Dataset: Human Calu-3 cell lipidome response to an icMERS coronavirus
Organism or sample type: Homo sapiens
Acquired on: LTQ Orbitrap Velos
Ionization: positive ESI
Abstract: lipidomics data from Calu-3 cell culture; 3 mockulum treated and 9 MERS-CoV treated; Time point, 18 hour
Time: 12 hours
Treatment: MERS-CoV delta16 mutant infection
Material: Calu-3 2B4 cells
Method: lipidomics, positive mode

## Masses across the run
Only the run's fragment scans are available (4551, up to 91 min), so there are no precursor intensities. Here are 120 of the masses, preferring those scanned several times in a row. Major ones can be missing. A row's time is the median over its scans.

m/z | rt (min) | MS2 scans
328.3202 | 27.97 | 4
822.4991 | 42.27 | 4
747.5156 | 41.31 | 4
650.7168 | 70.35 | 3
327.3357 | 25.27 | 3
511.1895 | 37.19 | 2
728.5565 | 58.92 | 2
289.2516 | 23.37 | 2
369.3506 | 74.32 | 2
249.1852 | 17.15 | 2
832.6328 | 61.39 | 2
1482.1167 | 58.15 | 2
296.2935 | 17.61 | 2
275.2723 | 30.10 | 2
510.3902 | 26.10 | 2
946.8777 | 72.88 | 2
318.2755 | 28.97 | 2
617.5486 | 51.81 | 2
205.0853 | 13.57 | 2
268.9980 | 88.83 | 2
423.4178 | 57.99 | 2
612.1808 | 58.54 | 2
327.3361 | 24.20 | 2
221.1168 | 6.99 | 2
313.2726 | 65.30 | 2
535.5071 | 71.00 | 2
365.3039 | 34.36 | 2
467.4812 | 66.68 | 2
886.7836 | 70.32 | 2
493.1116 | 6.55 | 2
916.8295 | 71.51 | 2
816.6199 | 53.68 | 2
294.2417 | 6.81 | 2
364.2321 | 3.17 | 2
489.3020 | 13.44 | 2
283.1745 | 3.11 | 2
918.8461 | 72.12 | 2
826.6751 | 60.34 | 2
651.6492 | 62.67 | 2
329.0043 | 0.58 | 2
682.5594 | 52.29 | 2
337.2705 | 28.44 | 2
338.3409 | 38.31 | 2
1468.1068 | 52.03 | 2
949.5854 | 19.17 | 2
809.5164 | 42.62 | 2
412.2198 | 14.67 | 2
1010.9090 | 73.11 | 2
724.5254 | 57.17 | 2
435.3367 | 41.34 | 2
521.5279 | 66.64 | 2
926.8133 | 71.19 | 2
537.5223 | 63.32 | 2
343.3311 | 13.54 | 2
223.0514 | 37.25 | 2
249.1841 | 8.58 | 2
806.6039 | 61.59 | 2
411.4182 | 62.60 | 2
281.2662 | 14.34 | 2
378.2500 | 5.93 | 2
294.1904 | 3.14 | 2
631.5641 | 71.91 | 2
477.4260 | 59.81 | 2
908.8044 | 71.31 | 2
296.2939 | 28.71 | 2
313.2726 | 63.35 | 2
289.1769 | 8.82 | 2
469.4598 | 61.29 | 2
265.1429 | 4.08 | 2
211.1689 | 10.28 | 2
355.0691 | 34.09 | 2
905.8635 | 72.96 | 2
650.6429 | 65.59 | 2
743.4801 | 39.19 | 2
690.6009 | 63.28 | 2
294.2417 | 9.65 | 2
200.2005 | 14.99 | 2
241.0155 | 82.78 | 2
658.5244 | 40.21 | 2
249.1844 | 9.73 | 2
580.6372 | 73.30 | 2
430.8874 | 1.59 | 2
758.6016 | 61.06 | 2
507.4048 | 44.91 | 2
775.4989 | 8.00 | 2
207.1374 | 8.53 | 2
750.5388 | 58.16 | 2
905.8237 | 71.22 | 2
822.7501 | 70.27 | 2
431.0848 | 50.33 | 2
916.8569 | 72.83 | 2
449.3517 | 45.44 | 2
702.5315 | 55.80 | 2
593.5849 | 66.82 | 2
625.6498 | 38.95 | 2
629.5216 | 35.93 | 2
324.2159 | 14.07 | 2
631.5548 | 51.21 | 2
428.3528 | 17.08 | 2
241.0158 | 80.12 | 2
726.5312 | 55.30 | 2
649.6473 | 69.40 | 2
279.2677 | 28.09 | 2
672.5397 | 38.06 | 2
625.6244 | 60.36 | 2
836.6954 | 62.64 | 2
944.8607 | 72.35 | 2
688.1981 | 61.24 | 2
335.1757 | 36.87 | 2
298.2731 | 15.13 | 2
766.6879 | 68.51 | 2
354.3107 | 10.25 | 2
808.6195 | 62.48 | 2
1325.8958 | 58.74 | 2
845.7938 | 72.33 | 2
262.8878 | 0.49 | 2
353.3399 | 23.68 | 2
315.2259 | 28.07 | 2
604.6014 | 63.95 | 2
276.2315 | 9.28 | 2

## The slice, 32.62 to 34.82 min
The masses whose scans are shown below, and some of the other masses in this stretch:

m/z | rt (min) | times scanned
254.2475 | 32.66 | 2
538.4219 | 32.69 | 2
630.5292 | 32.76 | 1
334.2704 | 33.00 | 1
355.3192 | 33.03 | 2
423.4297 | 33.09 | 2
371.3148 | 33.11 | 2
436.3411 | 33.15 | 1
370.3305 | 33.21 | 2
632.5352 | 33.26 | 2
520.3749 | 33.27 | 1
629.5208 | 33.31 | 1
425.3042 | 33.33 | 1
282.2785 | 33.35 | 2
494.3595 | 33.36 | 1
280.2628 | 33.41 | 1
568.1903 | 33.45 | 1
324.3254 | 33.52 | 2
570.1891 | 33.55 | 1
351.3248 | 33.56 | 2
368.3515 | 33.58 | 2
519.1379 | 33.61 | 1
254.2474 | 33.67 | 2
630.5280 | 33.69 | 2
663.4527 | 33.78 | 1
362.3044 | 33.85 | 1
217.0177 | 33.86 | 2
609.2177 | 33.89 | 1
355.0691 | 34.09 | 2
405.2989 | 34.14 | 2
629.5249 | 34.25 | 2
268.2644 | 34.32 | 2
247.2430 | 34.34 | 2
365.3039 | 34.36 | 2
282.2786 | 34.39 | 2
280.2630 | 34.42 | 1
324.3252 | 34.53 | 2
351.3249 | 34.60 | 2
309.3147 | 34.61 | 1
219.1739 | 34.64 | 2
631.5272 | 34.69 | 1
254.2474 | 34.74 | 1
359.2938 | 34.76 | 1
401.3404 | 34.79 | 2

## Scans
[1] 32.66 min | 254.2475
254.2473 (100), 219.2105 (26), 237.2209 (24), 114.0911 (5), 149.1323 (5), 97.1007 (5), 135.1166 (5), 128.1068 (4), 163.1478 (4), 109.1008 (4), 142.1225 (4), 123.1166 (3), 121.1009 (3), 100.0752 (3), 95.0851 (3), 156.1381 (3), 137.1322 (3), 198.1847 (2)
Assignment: Likely formula C16H31NO ([M+H]+, ion C16H32NO+). Likely class: Fatty Acyls.
Fragment ions:
95.0851 = C7H11+
97.1007 = C7H13+
100.0752 = C5H10NO+
109.1008 = C8H13+
114.0911 = C6H12NO+
121.1009 = C9H13+
123.1166 = C9H15+
128.1068 = C7H14NO+
135.1166 = C10H15+
137.1322 = C10H17+
142.1225 = C8H16NO+
156.1381 = C9H18NO+
198.1847 = C12H24NO+
219.2105 = C16H27+
237.2209 = C16H29O+
254.2473 = C16H32NO+ (precursor)

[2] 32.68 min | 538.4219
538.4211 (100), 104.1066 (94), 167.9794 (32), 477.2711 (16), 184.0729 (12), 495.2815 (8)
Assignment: Likely formula C28H60NO6P ([M+H]+, ion C28H61NO6P+).
Fragment ions:
104.1066 = C5H14NO+
184.0729 = C5H15NO4P+
538.4211 = C28H61NO6P+ (precursor)

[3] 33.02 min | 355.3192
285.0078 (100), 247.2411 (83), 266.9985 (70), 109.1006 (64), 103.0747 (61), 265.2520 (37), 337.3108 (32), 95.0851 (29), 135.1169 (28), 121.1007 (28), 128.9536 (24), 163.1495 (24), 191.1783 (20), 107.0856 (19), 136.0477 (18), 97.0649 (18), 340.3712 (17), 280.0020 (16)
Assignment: The ion is C22H43O3+.

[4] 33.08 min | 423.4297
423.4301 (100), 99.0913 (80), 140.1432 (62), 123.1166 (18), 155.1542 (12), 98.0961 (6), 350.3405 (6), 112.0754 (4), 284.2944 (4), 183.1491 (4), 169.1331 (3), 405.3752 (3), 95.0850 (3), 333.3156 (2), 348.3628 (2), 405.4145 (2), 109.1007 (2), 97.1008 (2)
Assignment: [M+H]+ of C27H54N2O; a weak lead is N-(2,2,6,6-tetramethylpiperidin-4-yl)octadecanamide, CCCCCCCCCCCCCCCCCC(=O)NC1CC(C)(C)NC(C)(C)C1 or something close to it.
Fragment ions:
98.0961 = C6H12N+
99.0913 = C5H11N2+
112.0754 = C6H10NO+
123.1166 = C9H15+
140.1432 = C9H18N+
155.1542 = C9H19N2+
169.1331 = C9H17N2O+
183.1491 = C10H19N2O+
284.2944 = C18H38NO+
350.3405 = C23H44NO+
423.4301 = C27H55N2O+ (precursor)

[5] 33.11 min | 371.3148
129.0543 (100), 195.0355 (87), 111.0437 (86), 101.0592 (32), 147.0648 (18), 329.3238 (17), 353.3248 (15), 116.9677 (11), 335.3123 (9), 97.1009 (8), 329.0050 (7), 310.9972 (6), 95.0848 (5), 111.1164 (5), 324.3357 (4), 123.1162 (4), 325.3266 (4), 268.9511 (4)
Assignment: [M+H]+ of C22H42O4, probably Di(2-ethylhexyl) adipate, CCCCC(CC)COC(=O)CCCCC(=O)OCC(CC)CCCC. Likely class: Fatty Acyls.
Candidates for C22H42O4 [M+H]+, with the chance of each:
Di(2-ethylhexyl) adipate, CCCCC(CC)COC(=O)CCCCC(=O)OCC(CC)CCCC, p=0.77
Dioctyl adipate, CCCCCCCCOC(=O)CCCCC(=O)OCCCCCCCC, p=0.05
other, p=0.18
Fragment ions:
95.0848 = C7H11+
97.1009 = C7H13+
101.0592 = C5H9O2+
111.0437 = C6H7O2+
111.1164 = C8H15+
123.1162 = C9H15+
129.0543 = C6H9O3+
147.0648 = C6H11O4+

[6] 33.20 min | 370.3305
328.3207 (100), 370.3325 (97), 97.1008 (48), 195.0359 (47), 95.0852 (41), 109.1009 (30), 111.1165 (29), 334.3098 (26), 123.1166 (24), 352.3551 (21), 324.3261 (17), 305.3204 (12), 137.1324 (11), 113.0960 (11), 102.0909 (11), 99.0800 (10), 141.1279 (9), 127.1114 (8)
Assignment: Likely formula C22H43NO3 ([M+H]+, ion C22H44NO3+).
Candidates for C22H43NO3 [M+H]+, with the chance of each:
2-acetamidoicosanoic acid, CCCCCCCCCCCCCCCCCCC(NC(C)=O)C(=O)O, p=0.19
other, p=0.81
Fragment ions:
95.0852 = C7H11+
97.1008 = C7H13+
99.0800 = C6H11O+
102.0909 = C5H12NO+
109.1009 = C8H13+
111.1165 = C8H15+
113.0960 = C7H13O+
123.1166 = C9H15+
127.1114 = C8H15O+
137.1324 = C10H17+
141.1279 = C9H17O+
324.3261 = C21H42NO+
328.3207 = C20H42NO2+
334.3098 = C22H40NO+
370.3325 = C22H44NO3+ (precursor)

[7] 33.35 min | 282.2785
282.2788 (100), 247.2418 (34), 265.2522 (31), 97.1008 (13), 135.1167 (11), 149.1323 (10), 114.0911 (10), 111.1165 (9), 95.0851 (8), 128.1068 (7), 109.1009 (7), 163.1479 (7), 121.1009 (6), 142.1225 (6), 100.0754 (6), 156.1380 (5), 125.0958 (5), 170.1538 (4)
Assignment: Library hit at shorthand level: FA 18:1 amide | C18H35NO | [M+H]+.
Fragment ions:
95.0851 = C7H11+
97.1008 = C7H13+
100.0754 = C5H10NO+
109.1009 = C8H13+
111.1165 = C8H15+
114.0911 = C6H12NO+
121.1009 = C9H13+
125.0958 = C8H13O+
128.1068 = C7H14NO+
135.1167 = C10H15+
142.1225 = C8H16NO+
149.1323 = C11H17+
156.1380 = C9H18NO+
170.1538 = C10H20NO+
247.2418 = C18H31+
265.2522 = C18H33O+
282.2788 = C18H36NO+ (precursor)

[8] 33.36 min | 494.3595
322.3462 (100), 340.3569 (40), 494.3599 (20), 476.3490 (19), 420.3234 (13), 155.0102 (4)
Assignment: [M+H]+ of LPE O-20:1, C25H52NO6P.
Fragment ions:
155.0102 = C3H8O5P+
322.3462 = C22H44N+
340.3569 = C22H46NO+
420.3234 = C22H47NO4P+
476.3490 = C25H51NO5P+
494.3599 = C25H53NO6P+ (precursor)

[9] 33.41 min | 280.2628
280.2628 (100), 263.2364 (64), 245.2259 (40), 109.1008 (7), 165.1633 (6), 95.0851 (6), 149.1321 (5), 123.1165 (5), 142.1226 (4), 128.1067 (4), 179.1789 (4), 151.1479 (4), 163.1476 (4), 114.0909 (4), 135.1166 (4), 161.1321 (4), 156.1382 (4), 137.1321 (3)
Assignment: The ion is C18H34NO+.
Fragment ions:
95.0851 = C7H11+
109.1008 = C8H13+
114.0909 = C6H12NO+
123.1165 = C9H15+
128.1067 = C7H14NO+
135.1166 = C10H15+
137.1321 = C10H17+
142.1226 = C8H16NO+
149.1321 = C11H17+
151.1479 = C11H19+
156.1382 = C9H18NO+
163.1476 = C12H19+
165.1633 = C12H21+
179.1789 = C13H23+
245.2259 = C18H29+
263.2364 = C18H31O+
280.2628 = C18H34NO+ (precursor)

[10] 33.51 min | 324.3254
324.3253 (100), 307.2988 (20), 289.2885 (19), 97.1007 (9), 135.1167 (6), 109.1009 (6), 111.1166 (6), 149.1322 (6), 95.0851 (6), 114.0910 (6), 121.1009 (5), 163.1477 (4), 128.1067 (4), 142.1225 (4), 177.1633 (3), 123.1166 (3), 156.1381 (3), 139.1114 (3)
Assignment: Likely formula C21H41NO ([M+H]+, ion C21H42NO+). Likely class: Fatty Acyls.
Fragment ions:
95.0851 = C7H11+
97.1007 = C7H13+
109.1009 = C8H13+
111.1166 = C8H15+
114.0910 = C6H12NO+
121.1009 = C9H13+
123.1166 = C9H15+
128.1067 = C7H14NO+
135.1167 = C10H15+
139.1114 = C9H15O+
142.1225 = C8H16NO+
149.1322 = C11H17+
156.1381 = C9H18NO+
163.1477 = C12H19+
177.1633 = C13H21+
289.2885 = C21H37+
307.2988 = C21H39O+
324.3253 = C21H42NO+ (precursor)

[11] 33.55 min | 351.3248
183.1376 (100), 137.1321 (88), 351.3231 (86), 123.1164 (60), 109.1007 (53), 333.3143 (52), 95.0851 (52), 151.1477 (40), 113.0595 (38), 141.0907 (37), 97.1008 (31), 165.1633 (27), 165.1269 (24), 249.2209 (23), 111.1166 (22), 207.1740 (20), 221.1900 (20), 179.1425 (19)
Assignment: The ion is C23H43O2+.
Fragment ions:
95.0851 = C7H11+
97.1008 = C7H13+
109.1007 = C8H13+
111.1166 = C8H15+
113.0595 = C6H9O2+
123.1164 = C9H15+
137.1321 = C10H17+
141.0907 = C8H13O2+
151.1477 = C11H19+
165.1269 = C11H17O+
165.1633 = C12H21+
179.1425 = C12H19O+
183.1376 = C11H19O2+
207.1740 = C14H23O+
221.1900 = C15H25O+
249.2209 = C17H29O+
333.3143 = C23H41O+
351.3231 = C23H43O2+ (precursor)

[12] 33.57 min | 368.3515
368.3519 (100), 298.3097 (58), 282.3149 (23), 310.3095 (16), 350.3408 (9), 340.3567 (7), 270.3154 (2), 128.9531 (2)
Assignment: The ion is C23H46NO2+.
Fragment ions:
270.3154 = C18H40N+
282.3149 = C19H40N+
298.3097 = C19H40NO+
310.3095 = C20H40NO+
340.3567 = C22H46NO+
350.3408 = C23H44NO+
368.3519 = C23H46NO2+ (precursor)

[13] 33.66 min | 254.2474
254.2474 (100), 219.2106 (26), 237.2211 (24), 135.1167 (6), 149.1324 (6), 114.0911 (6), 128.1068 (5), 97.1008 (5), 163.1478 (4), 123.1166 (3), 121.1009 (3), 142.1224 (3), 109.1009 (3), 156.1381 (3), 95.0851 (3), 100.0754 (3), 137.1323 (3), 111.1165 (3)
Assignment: Likely formula C16H31NO ([M+H]+, ion C16H32NO+).
Fragment ions:
95.0851 = C7H11+
97.1008 = C7H13+
100.0754 = C5H10NO+
109.1009 = C8H13+
111.1165 = C8H15+
114.0911 = C6H12NO+
121.1009 = C9H13+
123.1166 = C9H15+
128.1068 = C7H14NO+
135.1167 = C10H15+
137.1323 = C10H17+
142.1224 = C8H16NO+
156.1381 = C9H18NO+
219.2106 = C16H27+
237.2211 = C16H29O+
254.2474 = C16H32NO+ (precursor)

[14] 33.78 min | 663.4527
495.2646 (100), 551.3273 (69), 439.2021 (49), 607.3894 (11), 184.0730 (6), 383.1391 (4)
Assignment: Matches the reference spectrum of Tris(2,4-di-tert-butylphenyl)phosphate. Formula C42H63O4P, ion [M+H]+, structure CC(C)(C)c1ccc(OP(=O)(Oc2ccc(C(C)(C)C)cc2C(C)(C)C)Oc2ccc(C(C)(C)C)cc2C(C)(C)C)c(C(C)(C)C)c1. No standard was run, so an isomer is possible. Belongs to Organic acids and derivatives / Organic phosphoric acids and derivatives.
Fragment ions:
383.1391 = C22H24O4P+
439.2021 = C26H32O4P+
495.2646 = C30H40O4P+
551.3273 = C34H48O4P+
607.3894 = C38H56O4P+

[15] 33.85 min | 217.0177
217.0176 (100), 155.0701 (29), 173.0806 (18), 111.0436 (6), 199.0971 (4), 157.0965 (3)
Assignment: By mass alone: 111.0436 C6H7O2+.

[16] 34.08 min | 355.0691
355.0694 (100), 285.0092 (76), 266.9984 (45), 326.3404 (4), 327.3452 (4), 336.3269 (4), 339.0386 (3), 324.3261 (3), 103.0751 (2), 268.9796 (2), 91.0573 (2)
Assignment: Likely siloxane background ion.

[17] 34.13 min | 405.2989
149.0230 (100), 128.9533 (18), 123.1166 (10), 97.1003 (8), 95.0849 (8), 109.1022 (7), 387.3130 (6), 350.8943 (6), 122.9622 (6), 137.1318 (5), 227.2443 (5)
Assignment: Ion formula probably C25H41O4+. Likely class: Benzene and substituted derivatives.
Fragment ions:
95.0849 = C7H11+
97.1003 = C7H13+
123.1166 = C9H15+
137.1318 = C10H17+
149.0230 = C8H5O3+

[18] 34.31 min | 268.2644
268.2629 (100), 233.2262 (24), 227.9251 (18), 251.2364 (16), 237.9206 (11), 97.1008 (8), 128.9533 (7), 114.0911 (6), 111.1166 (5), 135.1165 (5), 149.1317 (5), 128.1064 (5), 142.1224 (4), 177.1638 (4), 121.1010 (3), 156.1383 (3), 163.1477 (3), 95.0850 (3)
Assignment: By mass alone: 156.1383 C9H18NO+, 142.1224 C8H16NO+, 114.0911 C6H12NO+, 111.1166 C8H15+, 97.1008 C7H13+, 95.0850 C7H11+.

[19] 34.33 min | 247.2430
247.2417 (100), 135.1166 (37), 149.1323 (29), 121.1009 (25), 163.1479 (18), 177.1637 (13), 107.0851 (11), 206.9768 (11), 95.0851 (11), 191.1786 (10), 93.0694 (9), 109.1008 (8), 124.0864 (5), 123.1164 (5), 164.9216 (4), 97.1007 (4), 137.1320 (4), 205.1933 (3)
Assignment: By mass alone: 163.1479 C12H19+, 149.1323 C11H17+, 137.1320 C10H17+, 135.1166 C10H15+, 123.1164 C9H15+, 121.1009 C9H13+, 109.1008 C8H13+, 107.0851 C8H11+, 97.1007 C7H13+, 95.0851 C7H11+, 93.0694 C7H9+.

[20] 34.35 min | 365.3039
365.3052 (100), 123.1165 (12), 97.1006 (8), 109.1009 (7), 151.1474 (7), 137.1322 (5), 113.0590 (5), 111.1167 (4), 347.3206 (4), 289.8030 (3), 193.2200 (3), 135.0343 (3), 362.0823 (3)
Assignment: The ion is C23H41O3+.
Fragment ions:
97.1006 = C7H13+
109.1009 = C8H13+
111.1167 = C8H15+
113.0590 = C6H9O2+
123.1165 = C9H15+
137.1322 = C10H17+
151.1474 = C11H19+
365.3052 = C23H41O3+ (precursor)

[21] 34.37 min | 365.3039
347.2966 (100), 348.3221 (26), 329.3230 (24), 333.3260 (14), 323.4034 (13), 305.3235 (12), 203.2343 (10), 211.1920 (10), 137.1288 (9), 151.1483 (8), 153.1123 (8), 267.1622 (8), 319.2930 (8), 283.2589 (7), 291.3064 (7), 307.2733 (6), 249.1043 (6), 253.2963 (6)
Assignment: Ion formula probably C23H41O3+.

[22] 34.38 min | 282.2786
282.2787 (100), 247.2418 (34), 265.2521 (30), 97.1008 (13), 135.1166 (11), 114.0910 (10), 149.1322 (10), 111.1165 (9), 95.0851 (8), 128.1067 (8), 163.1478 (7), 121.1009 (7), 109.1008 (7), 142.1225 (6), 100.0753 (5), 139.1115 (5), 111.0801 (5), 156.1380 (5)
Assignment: C18H35NO, seen as [M+H]+: FA 18:1 amide. The chain is known only by its carbons and double bonds. Class: fatty acid amide.
Fragment ions:
95.0851 = C7H11+
97.1008 = C7H13+
100.0753 = C5H10NO+
109.1008 = C8H13+
111.0801 = C7H11O+
111.1165 = C8H15+
114.0910 = C6H12NO+
121.1009 = C9H13+
128.1067 = C7H14NO+
135.1166 = C10H15+
139.1115 = C9H15O+
142.1225 = C8H16NO+
149.1322 = C11H17+
156.1380 = C9H18NO+
247.2418 = C18H31+
265.2521 = C18H33O+
282.2787 = C18H36NO+ (precursor)

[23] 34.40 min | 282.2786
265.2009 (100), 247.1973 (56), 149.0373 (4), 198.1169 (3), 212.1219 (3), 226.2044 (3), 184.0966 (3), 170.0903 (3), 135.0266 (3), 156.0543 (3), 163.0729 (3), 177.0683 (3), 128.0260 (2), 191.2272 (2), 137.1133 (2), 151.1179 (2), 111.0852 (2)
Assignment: The ion is C18H36NO+. A better scan would help confirm this. Much of the strong signal is not assigned to this ion.

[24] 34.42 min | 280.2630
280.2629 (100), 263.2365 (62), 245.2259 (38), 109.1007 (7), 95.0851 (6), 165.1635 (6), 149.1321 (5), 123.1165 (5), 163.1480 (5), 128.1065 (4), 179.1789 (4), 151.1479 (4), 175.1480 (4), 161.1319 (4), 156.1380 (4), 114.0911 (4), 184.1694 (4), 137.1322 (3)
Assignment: The ion is C18H34NO+. Likely class: Fatty Acyls.
Fragment ions:
95.0851 = C7H11+
109.1007 = C8H13+
114.0911 = C6H12NO+
123.1165 = C9H15+
128.1065 = C7H14NO+
137.1322 = C10H17+
149.1321 = C11H17+
151.1479 = C11H19+
156.1380 = C9H18NO+
163.1480 = C12H19+
165.1635 = C12H21+
179.1789 = C13H23+
184.1694 = C11H22NO+
245.2259 = C18H29+
263.2365 = C18H31O+
280.2629 = C18H34NO+ (precursor)

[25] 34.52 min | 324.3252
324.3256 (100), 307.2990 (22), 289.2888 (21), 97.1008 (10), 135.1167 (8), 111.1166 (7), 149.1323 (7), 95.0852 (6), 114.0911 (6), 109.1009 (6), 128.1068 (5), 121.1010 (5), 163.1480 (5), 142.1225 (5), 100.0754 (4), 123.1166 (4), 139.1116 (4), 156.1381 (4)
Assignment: Likely formula C21H41NO ([M+H]+, ion C21H42NO+).
Fragment ions:
95.0852 = C7H11+
97.1008 = C7H13+
100.0754 = C5H10NO+
109.1009 = C8H13+
111.1166 = C8H15+
114.0911 = C6H12NO+
121.1010 = C9H13+
123.1166 = C9H15+
128.1068 = C7H14NO+
135.1167 = C10H15+
139.1116 = C9H15O+
142.1225 = C8H16NO+
149.1323 = C11H17+
156.1381 = C9H18NO+
163.1480 = C12H19+
289.2888 = C21H37+
307.2990 = C21H39O+
324.3256 = C21H42NO+ (precursor)

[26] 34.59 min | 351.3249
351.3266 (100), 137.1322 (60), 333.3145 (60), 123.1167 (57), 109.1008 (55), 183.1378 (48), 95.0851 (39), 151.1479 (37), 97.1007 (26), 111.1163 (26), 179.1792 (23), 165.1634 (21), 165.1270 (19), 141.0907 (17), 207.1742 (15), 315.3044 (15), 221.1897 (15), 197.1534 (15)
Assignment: The ion is C23H43O2+.
Fragment ions:
95.0851 = C7H11+
97.1007 = C7H13+
109.1008 = C8H13+
111.1163 = C8H15+
123.1167 = C9H15+
137.1322 = C10H17+
141.0907 = C8H13O2+
151.1479 = C11H19+
165.1270 = C11H17O+
165.1634 = C12H21+
179.1792 = C13H23+
183.1378 = C11H19O2+
197.1534 = C12H21O2+
207.1742 = C14H23O+
221.1897 = C15H25O+
315.3044 = C23H39+
333.3145 = C23H41O+
351.3266 = C23H43O2+ (precursor)

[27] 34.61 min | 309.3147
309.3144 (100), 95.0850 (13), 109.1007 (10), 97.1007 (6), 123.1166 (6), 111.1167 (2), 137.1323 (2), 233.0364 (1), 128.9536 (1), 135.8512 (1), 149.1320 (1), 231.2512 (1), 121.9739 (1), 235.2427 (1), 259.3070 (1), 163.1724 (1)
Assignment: The ion is C21H41O+.
Fragment ions:
95.0850 = C7H11+
97.1007 = C7H13+
109.1007 = C8H13+
111.1167 = C8H15+
123.1166 = C9H15+
137.1323 = C10H17+
149.1320 = C11H17+
309.3144 = C21H41O+ (precursor)

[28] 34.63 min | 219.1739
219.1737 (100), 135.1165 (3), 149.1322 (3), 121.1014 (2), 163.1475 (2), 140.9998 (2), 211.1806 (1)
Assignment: The ion is C15H23O+.
Candidates for C15H24O2 [M+H-H2O]+, with the chance of each:
Geranyl tiglate, CC=C(C)C(=O)OCC=C(C)CCC=C(C)C, p=0.16
2,6-di-tert-butyl-4-methoxyphenol, COc1cc(C(C)(C)C)c(O)c(C(C)(C)C)c1, p=0.03
other, p=0.81
Fragment ions:
121.1014 = C9H13+
135.1165 = C10H15+
149.1322 = C11H17+
163.1475 = C12H19+
219.1737 = C15H23O+ (precursor)

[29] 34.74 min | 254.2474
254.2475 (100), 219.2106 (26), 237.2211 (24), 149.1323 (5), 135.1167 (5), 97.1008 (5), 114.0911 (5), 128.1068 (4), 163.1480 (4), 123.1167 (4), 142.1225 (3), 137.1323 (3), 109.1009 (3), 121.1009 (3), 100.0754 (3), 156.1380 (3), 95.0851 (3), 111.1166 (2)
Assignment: Likely formula C16H31NO ([M+H]+, ion C16H32NO+).
Fragment ions:
95.0851 = C7H11+
97.1008 = C7H13+
100.0754 = C5H10NO+
109.1009 = C8H13+
111.1166 = C8H15+
114.0911 = C6H12NO+
121.1009 = C9H13+
123.1167 = C9H15+
128.1068 = C7H14NO+
135.1167 = C10H15+
137.1323 = C10H17+
142.1225 = C8H16NO+
156.1380 = C9H18NO+
219.2106 = C16H27+
237.2211 = C16H29O+
254.2475 = C16H32NO+ (precursor)

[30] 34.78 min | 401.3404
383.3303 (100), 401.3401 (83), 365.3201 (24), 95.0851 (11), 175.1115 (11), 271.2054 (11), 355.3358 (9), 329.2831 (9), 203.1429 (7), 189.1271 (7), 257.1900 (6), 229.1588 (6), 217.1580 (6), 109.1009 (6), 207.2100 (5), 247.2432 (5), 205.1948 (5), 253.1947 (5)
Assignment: The ion is C27H45O2+. Likely class: Steroids and steroid derivatives.
Fragment ions:
95.0851 = C7H11+
109.1009 = C8H13+
175.1115 = C12H15O+
189.1271 = C13H17O+
203.1429 = C14H19O+
205.1948 = C15H25+
207.2100 = C15H27+
217.1580 = C15H21O+
229.1588 = C16H21O+
257.1900 = C18H25O+
271.2054 = C19H27O+
329.2831 = C23H37O+
355.3358 = C26H43+
365.3201 = C27H41+
383.3303 = C27H43O+
401.3401 = C27H45O2+ (precursor)

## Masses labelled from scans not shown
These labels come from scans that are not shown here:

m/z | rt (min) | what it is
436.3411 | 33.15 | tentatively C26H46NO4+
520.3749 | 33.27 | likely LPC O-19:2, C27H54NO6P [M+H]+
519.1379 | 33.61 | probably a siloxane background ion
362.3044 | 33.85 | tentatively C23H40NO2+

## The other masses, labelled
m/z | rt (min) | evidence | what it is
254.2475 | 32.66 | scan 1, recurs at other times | probably C16H31NO [M+H]+ (perhaps background, or a peak's tail)
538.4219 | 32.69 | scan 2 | probably C28H60NO6P [M+H]+
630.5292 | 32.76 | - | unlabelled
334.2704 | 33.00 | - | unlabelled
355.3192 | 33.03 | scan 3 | probably C22H43O3+
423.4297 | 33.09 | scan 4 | tentatively N-(2,2,6,6-tetramethylpiperidin-4-yl)octadecanamide or an isomer, C27H54N2O [M+H]+, usually a lab contaminant
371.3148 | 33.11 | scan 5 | likely Di(2-ethylhexyl) adipate, C22H42O4 [M+H]+, usually a lab contaminant
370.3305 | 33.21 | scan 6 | probably C22H43NO3 [M+H]+
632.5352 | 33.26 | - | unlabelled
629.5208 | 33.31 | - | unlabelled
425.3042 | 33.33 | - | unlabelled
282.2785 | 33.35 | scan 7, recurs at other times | putatively FA 18:1 amide, C18H35NO [M+H]+, usually a lab contaminant (perhaps background, or a peak's tail)
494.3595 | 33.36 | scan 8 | LPE O-20:1, C25H52NO6P [M+H]+
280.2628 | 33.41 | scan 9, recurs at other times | C18H34NO+ (perhaps background, or a peak's tail)
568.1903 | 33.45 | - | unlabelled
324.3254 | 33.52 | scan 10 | probably C21H41NO [M+H]+
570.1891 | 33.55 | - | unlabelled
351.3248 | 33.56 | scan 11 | C23H43O2+
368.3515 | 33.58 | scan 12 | C23H46NO2+
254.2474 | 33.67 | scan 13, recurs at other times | probably C16H31NO [M+H]+ (perhaps background, or a peak's tail)
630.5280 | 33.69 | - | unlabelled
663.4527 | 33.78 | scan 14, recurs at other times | putatively Tris(2,4-di-tert-butylphenyl)phosphate, C42H63O4P [M+H]+, usually a lab contaminant (perhaps background, or a peak's tail)
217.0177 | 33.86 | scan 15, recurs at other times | unlabelled (perhaps background, or a peak's tail)
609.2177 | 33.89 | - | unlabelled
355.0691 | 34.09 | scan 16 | probably a siloxane background ion
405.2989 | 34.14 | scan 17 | tentatively C25H41O4+
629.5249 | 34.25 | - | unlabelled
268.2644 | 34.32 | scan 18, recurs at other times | unlabelled (perhaps background, or a peak's tail)
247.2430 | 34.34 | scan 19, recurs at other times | unlabelled (perhaps background, or a peak's tail)
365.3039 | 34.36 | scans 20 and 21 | C23H41O3+
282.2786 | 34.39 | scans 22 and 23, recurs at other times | putatively FA 18:1 amide, C18H35NO [M+H]+, usually a lab contaminant (perhaps background, or a peak's tail)
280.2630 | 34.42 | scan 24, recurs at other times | C18H34NO+ (perhaps background, or a peak's tail)
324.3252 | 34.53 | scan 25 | probably C21H41NO [M+H]+
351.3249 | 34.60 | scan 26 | C23H43O2+
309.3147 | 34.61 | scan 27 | C21H41O+
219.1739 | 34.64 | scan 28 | C15H23O+
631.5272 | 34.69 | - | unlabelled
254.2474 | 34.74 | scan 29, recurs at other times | probably C16H31NO [M+H]+ (perhaps background, or a peak's tail)
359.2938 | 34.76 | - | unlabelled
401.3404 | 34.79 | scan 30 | C27H45O2+